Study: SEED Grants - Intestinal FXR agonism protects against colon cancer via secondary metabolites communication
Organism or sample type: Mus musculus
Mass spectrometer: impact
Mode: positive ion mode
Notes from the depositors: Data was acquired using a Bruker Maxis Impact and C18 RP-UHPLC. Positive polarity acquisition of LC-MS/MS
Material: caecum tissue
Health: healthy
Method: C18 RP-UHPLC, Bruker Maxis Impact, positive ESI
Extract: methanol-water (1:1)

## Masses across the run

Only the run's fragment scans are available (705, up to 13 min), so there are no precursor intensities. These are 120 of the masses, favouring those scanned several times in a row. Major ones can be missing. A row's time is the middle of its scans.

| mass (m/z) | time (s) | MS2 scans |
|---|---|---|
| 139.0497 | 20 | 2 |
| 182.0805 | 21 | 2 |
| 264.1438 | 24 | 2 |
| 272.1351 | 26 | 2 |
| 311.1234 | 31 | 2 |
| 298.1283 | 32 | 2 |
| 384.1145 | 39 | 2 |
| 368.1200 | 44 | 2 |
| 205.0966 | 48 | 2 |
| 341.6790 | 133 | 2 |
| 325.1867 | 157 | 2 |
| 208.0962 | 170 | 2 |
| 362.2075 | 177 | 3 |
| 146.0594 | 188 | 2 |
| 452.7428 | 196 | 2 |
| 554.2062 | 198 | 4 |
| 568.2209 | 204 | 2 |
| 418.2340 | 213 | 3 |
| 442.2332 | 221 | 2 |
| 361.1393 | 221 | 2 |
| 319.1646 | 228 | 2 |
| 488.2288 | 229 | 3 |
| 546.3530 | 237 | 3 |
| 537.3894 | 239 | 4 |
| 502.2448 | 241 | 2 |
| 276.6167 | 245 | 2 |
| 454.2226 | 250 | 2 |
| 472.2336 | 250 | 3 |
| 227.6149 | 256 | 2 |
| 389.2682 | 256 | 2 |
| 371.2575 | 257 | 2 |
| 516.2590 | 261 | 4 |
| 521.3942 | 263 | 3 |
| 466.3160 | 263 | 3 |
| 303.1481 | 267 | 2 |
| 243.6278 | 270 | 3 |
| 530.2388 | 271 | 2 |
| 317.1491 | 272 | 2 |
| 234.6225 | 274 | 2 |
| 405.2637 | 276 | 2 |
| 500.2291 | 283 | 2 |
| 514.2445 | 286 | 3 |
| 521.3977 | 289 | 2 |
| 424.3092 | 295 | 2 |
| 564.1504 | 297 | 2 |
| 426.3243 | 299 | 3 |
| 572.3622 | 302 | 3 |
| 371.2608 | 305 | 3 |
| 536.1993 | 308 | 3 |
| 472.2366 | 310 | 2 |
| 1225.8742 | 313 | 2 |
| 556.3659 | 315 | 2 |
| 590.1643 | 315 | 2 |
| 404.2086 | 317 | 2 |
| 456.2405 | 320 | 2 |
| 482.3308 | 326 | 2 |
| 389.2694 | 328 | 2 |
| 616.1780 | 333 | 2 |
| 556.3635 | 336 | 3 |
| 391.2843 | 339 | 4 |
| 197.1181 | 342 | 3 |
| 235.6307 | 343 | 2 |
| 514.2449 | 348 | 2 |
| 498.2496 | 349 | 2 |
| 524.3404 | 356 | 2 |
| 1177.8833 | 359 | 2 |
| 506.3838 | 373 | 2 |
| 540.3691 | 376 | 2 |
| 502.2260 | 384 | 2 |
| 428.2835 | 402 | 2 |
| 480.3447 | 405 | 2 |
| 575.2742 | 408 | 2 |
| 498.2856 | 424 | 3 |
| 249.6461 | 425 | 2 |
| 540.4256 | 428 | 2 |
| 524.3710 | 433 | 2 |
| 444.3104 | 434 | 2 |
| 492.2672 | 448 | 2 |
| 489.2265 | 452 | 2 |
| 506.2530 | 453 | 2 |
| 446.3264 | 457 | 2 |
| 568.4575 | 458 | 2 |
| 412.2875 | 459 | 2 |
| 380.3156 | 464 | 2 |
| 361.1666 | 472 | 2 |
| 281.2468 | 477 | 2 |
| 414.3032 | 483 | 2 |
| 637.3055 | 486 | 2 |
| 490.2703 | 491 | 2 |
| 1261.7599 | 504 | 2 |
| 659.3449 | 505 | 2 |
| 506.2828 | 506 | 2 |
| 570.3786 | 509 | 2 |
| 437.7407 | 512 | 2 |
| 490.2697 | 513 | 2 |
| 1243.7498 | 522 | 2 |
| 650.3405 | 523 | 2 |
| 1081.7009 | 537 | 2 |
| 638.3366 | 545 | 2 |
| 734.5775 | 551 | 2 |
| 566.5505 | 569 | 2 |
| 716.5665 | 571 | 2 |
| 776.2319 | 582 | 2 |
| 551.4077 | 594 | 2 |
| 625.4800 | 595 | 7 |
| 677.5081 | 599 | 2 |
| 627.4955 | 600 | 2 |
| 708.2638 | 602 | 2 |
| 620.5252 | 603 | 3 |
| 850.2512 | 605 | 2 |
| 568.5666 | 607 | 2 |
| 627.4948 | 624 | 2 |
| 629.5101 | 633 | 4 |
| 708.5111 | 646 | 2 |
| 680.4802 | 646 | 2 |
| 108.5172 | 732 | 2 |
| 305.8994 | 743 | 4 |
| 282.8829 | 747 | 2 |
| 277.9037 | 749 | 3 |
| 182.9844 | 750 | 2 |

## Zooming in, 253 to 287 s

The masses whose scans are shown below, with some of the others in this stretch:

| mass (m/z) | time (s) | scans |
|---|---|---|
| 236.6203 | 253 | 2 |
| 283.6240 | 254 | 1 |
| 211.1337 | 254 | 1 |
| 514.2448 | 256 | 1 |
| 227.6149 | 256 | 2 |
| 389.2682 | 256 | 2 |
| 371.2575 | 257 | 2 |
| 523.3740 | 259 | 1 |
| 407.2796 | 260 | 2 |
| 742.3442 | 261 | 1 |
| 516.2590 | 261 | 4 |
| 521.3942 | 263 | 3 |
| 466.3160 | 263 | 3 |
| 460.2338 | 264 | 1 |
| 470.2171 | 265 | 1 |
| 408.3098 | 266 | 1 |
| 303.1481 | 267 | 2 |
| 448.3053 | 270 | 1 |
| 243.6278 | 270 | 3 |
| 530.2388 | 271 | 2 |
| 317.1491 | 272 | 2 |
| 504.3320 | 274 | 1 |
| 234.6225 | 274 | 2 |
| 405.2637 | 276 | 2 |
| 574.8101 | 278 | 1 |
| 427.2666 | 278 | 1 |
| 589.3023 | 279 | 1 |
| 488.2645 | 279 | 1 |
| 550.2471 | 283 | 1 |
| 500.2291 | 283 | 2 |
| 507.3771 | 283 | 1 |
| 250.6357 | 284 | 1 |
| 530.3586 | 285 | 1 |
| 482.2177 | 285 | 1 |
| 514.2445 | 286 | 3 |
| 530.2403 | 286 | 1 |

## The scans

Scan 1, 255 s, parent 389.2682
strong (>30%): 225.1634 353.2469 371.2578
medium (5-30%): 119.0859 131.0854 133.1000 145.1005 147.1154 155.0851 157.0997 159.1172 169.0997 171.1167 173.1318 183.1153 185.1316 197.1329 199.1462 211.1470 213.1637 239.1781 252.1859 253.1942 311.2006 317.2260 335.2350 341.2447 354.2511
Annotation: The ion is C24H37O4+. Confidence 0.99.
Peak formulas, by exact mass:
119.0859 C9H11+
131.0854 C10H11+
133.1000 C10H13+
145.1005 C11H13+
147.1154 C11H15+
155.0851 C12H11+
157.0997 C12H13+
159.1172 C12H15+
169.0997 C13H13+
171.1167 C13H15+
173.1318 C13H17+
183.1153 C14H15+
185.1316 C14H17+
197.1329 C15H17+
211.1470 C16H19+
213.1637 C16H21+
225.1634 C17H21+
239.1781 C18H23+
252.1859 C19H24+•
253.1942 C19H25+
311.2006 C21H27O2+
317.2260 C24H29+
335.2350 C24H31O+
341.2447 C23H33O2+
353.2469 C24H33O2+
371.2578 C24H35O3+

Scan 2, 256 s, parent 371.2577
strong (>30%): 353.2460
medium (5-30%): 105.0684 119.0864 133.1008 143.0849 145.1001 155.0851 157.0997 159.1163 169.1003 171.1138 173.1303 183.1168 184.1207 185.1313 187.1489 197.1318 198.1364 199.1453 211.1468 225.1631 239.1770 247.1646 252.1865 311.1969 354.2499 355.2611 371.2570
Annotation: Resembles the [M+H-2H2O]+ spectrum of Cygnocholic acid (CC(CCC(=O)O)C1CC(O)C2C3C(O)CC4CC(O)CCC4(C)C3CCC12C, m/z 373.2737); the precursor differs by -H2. 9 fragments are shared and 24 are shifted. That gives C24H35O3+. The link is tentative.
Peak formulas, by exact mass:
133.1008 C10H13+
143.0849 C11H11+
145.1001 C11H13+
155.0851 C12H11+
157.0997 C12H13+
159.1163 C12H15+
169.1003 C13H13+
183.1168 C14H15+
185.1313 C14H17+
197.1318 C15H17+
211.1468 C16H19+
225.1631 C17H21+
252.1865 C19H24+•
353.2460 C24H33O2+
371.2570 C24H35O3+ (precursor)

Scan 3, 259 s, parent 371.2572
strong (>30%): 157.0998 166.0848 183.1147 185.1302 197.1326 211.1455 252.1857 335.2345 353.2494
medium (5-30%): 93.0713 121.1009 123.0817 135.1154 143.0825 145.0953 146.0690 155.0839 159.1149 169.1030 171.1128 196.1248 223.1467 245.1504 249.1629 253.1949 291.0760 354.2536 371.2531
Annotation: The ion is C24H35O3+.

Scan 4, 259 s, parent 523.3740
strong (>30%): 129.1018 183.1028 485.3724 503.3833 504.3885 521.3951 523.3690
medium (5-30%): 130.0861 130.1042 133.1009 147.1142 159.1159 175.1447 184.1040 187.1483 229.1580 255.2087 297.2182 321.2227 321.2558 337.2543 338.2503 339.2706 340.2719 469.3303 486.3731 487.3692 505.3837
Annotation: Tentative composition C29H51N2O6+.

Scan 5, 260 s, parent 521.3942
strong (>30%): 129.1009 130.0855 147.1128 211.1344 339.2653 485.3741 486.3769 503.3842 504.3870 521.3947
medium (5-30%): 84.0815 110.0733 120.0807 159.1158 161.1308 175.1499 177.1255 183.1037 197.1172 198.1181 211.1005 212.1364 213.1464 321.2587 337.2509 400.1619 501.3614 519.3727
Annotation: [M+H]+ of C30H52N2O5. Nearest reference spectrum Lys-CDCA, C1CC2C(C(O)CC3CC(O)CCC32C)C2CCC(C(C)CCC(=O)NC(CCCCN)C(=O)O)C12C; the fit is partial, so an isomer is as likely. Alternative with the same formula: Lys-DCA (CC(CCC(=O)NC(CCCCN)C(=O)O)C1CCC2C3CCC4CC(O)CCC4(C)C3CC(O)C12C).
Peak formulas, by exact mass:
84.0815 C5H10N+
129.1009 C6H13N2O+
130.0855 C6H12NO2+
147.1128 C6H15N2O2+
159.1158 C12H15+
485.3741 C30H49N2O3+
503.3842 C30H51N2O4+
521.3947 C30H53N2O5+ (precursor)

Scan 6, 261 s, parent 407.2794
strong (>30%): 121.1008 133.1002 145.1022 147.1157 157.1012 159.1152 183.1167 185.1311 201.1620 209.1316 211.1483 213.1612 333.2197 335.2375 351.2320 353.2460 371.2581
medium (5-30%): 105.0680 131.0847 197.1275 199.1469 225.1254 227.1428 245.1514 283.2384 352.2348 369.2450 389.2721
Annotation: Ion C24H39O5+, likely [M+H]+ of C24H38O5; structure open. Confidence 0.83.
Peak formulas, by exact mass:
121.1008 C9H13+
131.0847 C10H11+
133.1002 C10H13+
147.1157 C11H15+
157.1012 C12H13+
183.1167 C14H15+
185.1311 C14H17+
199.1469 C15H19+
201.1620 C15H21+
209.1316 C16H17+
211.1483 C16H19+
245.1514 C16H21O2+
335.2375 C24H31O+
353.2460 C24H33O2+
371.2581 C24H35O3+

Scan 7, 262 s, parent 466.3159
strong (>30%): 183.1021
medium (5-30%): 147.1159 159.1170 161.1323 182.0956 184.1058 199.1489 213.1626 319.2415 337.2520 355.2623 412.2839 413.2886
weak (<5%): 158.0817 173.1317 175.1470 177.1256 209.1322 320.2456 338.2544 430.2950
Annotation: Likely glycohyocholic acid, CC(CCC(=O)NCC(=O)O)C1CCC2C3C(O)C(O)C4CC(O)CCC4(C)C3CCC12C or a close isomer (C26H43NO6, [M+H]+). Confidence 0.79.
Peak formulas, by exact mass:
147.1159 C11H15+
159.1170 C12H15+
161.1323 C12H17+
182.0956 C13H12N+
183.1021 C10H15O3+
209.1322 C16H17+
213.1626 C16H21+
319.2415 C24H31+
337.2520 C24H33O+
355.2623 C24H35O2+
412.2839 C26H38NO3+
Ranked candidates for C26H43NO6 [M+H]+:
glycohyocholic acid, CC(CCC(=O)NCC(=O)O)C1CCC2C3C(O)C(O)C4CC(O)CCC4(C)C3CCC12C, p=18%
CC(CCC(=O)NCC(=O)O)C1CCC2C3(O)CCC4CC(O)CCC4(C)C3CC(O)C12C, p=4%
other, p=78%

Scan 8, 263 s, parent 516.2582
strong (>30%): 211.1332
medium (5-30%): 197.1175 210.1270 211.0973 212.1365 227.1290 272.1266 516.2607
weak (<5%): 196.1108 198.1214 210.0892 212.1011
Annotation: Tentative composition C28H38NO8+. A better scan would help confirm this. Confidence 0.57.
Peak formulas, by exact mass:
197.1175 C11H17O3+
210.1270 C15H16N+
211.0973 C14H13NO+•
211.1332 C12H19O3+
227.1290 C15H17NO+•
272.1266 C16H18NO3+
516.2607 C28H38NO8+ (precursor)

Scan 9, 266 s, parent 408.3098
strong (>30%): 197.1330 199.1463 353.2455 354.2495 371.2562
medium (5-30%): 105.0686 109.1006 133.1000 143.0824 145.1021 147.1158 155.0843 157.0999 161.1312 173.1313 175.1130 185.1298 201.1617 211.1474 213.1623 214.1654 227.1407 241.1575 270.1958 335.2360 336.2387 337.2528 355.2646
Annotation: Tentative composition C24H42NO4+. Some main peaks are unassigned, so the spectrum may be mixed.

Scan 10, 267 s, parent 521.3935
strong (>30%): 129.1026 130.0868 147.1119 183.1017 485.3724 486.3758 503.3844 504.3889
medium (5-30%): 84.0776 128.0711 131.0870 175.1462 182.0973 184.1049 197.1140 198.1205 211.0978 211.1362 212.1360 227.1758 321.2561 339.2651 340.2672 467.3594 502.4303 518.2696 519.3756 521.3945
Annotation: Likely Lys-CDCA, CC(CCC(=O)NC(CCCCN)C(=O)O)C1CCC2C3C(O)CC4CC(O)CCC4(C)C3CCC12C or a close isomer (C30H52N2O5, [M+H]+). Confidence 0.83.
Peak formulas, by exact mass:
128.0711 C6H10NO2+
129.1026 C6H13N2O+
130.0868 C6H12NO2+
147.1119 C6H15N2O2+
183.1017 C10H15O3+
211.0978 C14H13NO+•
227.1758 C12H23N2O2+
339.2651 C19H35N2O3+
485.3724 C30H49N2O3+
503.3844 C30H51N2O4+
521.3945 C30H53N2O5+ (precursor)

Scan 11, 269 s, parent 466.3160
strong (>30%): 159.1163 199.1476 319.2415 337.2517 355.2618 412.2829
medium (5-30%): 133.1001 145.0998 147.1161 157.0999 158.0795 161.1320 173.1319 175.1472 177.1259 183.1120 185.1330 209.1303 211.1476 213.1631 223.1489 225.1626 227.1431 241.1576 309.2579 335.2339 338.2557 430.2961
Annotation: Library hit: glycohyocholic acid; C26H43NO6; [M+H]+; CC(CCC(=O)NCC(=O)O)C1CCC2C3C(O)C(O)C4CC(O)CCC4(C)C3CCC12C.
Peak formulas, by exact mass:
133.1001 C10H13+
145.0998 C11H13+
147.1161 C11H15+
157.0999 C12H13+
159.1163 C12H15+
161.1320 C12H17+
173.1319 C13H17+
175.1472 C13H19+
177.1259 C12H17O+
185.1330 C14H17+
199.1476 C15H19+
211.1476 C16H19+
213.1631 C16H21+
225.1626 C17H21+
227.1431 C16H19O+
241.1576 C17H21O+
309.2579 C23H33+
319.2415 C24H31+
337.2517 C24H33O+
355.2618 C24H35O2+
412.2829 C26H38NO3+
430.2961 C26H40NO4+

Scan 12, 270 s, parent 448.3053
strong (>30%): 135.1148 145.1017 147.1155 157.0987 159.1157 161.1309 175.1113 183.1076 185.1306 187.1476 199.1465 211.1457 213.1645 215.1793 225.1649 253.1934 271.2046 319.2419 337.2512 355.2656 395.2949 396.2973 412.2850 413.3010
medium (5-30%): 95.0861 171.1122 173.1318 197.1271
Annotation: The ion is C26H42NO5+.

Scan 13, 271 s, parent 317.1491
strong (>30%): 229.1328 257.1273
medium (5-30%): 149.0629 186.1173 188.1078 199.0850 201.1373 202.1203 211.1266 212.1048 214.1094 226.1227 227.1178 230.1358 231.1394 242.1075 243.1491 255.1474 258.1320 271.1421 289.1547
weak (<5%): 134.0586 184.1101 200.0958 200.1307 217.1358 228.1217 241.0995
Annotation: Ion C17H21N2O4+, likely [M+H]+ of C17H20N2O4; structure open. Confidence 0.95.
Peak formulas, by exact mass:
134.0586 C8H8NO+
199.0850 C12H11N2O+
201.1373 C13H17N2+
214.1094 C13H14N2O+•
226.1227 C15H16NO+
227.1178 C14H15N2O+
228.1217 C11H18NO4+
229.1328 C14H17N2O+
243.1491 C15H19N2O+
255.1474 C16H19N2O+
257.1273 C15H17N2O2+
271.1421 C16H19N2O2+
289.1547 C16H21N2O3+

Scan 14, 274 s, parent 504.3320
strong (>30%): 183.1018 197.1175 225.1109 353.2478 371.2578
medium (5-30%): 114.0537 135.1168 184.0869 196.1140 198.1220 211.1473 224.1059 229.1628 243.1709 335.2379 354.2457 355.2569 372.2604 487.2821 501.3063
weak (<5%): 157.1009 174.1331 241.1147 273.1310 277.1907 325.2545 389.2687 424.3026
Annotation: Tentative composition C29H46NO6+. Confidence 0.62.
Peak formulas, by exact mass:
114.0537 C5H8NO2+
135.1168 C10H15+
157.1009 C12H13+
183.1018 C10H15O3+
197.1175 C11H17O3+
211.1473 C16H19+
224.1059 C15H14NO+
225.1109 C12H17O4+
273.1310 C13H21O6+
353.2478 C24H33O2+
371.2578 C24H35O3+
389.2687 C24H37O4+
424.3026 C24H42NO5+

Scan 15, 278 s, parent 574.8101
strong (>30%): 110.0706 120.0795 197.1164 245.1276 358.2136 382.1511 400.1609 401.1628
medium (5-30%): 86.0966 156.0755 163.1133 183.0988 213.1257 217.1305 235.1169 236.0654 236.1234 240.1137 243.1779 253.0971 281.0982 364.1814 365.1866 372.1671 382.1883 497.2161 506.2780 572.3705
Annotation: Small ions: 156.0755 C6H10N3O2+, 120.0795 C8H10N+, 110.0706 C5H8N3+, 86.0966 C5H12N+. Commonly read as 120.0795 (phenylalanine immonium), 110.0706 (histidine immonium), though other structures fit.

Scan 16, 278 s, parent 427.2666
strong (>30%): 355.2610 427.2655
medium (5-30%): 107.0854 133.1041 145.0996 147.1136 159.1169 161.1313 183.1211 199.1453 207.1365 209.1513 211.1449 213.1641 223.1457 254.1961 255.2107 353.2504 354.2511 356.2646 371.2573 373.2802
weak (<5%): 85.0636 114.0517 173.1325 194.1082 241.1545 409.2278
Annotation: Small ions: 173.1325 C13H17+, 161.1313 C12H17+, 159.1169 C12H15+, 107.0854 C8H11+.

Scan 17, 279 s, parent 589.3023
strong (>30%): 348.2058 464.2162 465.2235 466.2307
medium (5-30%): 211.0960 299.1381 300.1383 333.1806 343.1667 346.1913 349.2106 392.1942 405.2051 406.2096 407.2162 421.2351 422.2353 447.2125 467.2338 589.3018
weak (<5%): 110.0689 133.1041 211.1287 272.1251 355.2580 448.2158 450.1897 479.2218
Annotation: Ion C33H41N4O6+, likely [M+H]+ of C33H40N4O6; structure open. Confidence 0.85. Likely class: Tetrapyrroles and derivatives.
Peak formulas, by exact mass:
211.1287 C7H19N2O5+
299.1381 C17H19N2O3+
300.1383 C21H18NO+
333.1806 C18H25N2O4+
346.1913 C22H24N3O+
348.2058 C22H26N3O+
392.1942 C23H26N3O3+
405.2051 C26H29O4+
406.2096 C24H28N3O3+
407.2162 C21H31N2O6+
447.2125 C28H31O5+
464.2162 C26H30N3O5+
465.2235 C28H33O6+
466.2307 C26H32N3O5+
589.3018 C33H41N4O6+ (precursor)
Ranked candidates for C33H40N4O6 [M+H]+:
CC=C1C(=CC2=NC(=Cc3[nH]c(CC4NC(=O)C(CC)=C4C)c(C)c3CCC(=O)O)C(CCC(=O)O)=C2C)NC(=O)C1C (in silico), p=13%
other, p=87%

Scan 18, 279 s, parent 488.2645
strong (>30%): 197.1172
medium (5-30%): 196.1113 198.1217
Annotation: Tentative composition C27H38NO7+. A better scan would help confirm this. Confidence 0.78.
Peak formulas, by exact mass:
196.1113 C14H14N+
197.1172 C11H17O3+

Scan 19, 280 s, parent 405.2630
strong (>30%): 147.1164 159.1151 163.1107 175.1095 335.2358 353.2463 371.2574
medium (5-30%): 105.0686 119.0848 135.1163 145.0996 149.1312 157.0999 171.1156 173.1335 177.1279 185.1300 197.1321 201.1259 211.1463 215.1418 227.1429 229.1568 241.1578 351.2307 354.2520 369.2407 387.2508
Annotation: The ion is C24H37O5+. Confidence 0.98. Likely class: Steroids and steroid derivatives. A better scan would help confirm this.
Peak formulas, by exact mass:
105.0686 C8H9+
119.0848 C9H11+
135.1163 C10H15+
147.1164 C11H15+
149.1312 C11H17+
157.0999 C12H13+
163.1107 C11H15O+
171.1156 C13H15+
177.1279 C12H17O+
197.1321 C15H17+
201.1259 C14H17O+
211.1463 C16H19+
215.1418 C15H19O+
227.1429 C16H19O+
229.1568 C16H21O+
241.1578 C17H21O+
351.2307 C24H31O2+
369.2407 C24H33O3+
387.2508 C24H35O4+

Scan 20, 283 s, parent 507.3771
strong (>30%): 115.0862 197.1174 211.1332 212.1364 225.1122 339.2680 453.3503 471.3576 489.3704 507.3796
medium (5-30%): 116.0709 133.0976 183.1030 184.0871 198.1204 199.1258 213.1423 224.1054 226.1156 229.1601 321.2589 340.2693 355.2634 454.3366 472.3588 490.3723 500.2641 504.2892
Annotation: Ion C29H51N2O5+, likely [M+H]+ of C29H50N2O5; structure open. Confidence 0.89. Likely class: Steroids and steroid derivatives.
Peak formulas, by exact mass:
115.0862 C5H11N2O+
116.0709 C5H10NO2+
133.0976 C5H13N2O2+
183.1030 C13H13N+•
197.1174 C11H17O3+
211.1332 C12H19O3+
224.1054 C15H14NO+
225.1122 C12H17O4+
454.3366 C25H46N2O5+•
471.3576 C29H47N2O3+
507.3796 C29H51N2O5+ (precursor)

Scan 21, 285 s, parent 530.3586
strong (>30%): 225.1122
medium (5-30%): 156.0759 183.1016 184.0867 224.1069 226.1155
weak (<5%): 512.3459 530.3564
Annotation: Ion C30H48N3O5+, likely [M+H]+ of C30H47N3O5; structure open. Confidence 0.97.
Peak formulas, by exact mass:
156.0759 C6H10N3O2+
183.1016 C10H15O3+
184.0867 C11H10N3+
224.1069 C15H14NO+
225.1122 C12H17O4+
530.3564 C30H48N3O5+ (precursor)
Ranked candidates for C30H47N3O5 [M+H]+:
CC(CCC(=O)O)C1CCC2C3C(O)CC4CC(NC(Cc5cnc[nH]5)C(=O)O)CCC4(C)C3CCC12C, p=7%
His-CDCA, CC(CCC(=O)NC(Cc1cnc[nH]1)C(=O)O)C1CCC2C3C(O)CC4CC(O)CCC4(C)C3CCC12C, p=5%
other, p=88%

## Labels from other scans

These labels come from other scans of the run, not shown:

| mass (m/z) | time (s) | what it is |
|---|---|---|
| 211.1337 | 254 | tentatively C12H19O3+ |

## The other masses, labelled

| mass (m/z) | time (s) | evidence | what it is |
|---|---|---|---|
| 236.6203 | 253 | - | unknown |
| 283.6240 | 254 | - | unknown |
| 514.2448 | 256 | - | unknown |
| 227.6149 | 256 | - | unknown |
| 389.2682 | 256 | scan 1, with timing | probably [M+H-H2O]+ of the molecule that gives 407.2796 (C24H38O5) |
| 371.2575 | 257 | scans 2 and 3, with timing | probably [M+H-2H2O]+ of the molecule that gives 407.2796 (C24H38O5) |
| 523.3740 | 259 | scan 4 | tentatively C29H51N2O6+ |
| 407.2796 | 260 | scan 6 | probably C24H38O5 [M+H]+ |
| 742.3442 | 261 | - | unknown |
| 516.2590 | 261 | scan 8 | tentatively C28H38NO8+ |
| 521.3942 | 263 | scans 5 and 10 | likely Lys-CDCA or an isomer, C30H52N2O5 [M+H]+ |
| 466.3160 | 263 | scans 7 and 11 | likely glycohyocholic acid or an isomer, C26H43NO6 [M+H]+ |
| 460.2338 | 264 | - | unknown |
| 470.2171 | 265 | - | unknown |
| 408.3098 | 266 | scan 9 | tentatively C24H42NO4+ (the spectrum may be mixed) |
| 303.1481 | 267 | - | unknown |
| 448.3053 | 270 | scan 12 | probably C26H42NO5+ |
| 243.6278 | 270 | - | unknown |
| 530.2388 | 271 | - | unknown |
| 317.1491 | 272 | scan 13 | probably C17H20N2O4 [M+H]+ |
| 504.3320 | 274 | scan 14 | tentatively C29H46NO6+ |
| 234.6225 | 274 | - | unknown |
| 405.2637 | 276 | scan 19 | probably C24H37O5+ |
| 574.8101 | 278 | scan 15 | unknown |
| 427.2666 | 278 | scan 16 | unknown |
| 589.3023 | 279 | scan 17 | probably C33H40N4O6 [M+H]+ |
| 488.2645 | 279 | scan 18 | tentatively C27H38NO7+ |
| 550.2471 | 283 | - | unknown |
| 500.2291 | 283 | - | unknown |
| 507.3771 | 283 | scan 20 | probably C29H50N2O5 [M+H]+ |
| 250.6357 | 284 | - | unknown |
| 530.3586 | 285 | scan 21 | probably C30H47N3O5 [M+H]+ |
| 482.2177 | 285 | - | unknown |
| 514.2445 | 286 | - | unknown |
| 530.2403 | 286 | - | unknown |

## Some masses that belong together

- At 260 s, 3 masses probably come from one molecule, C24H38O5: 407.2796 [M+H]+, 389.2682 [M+H-H2O]+ and 371.2575 [M+H-2H2O]+.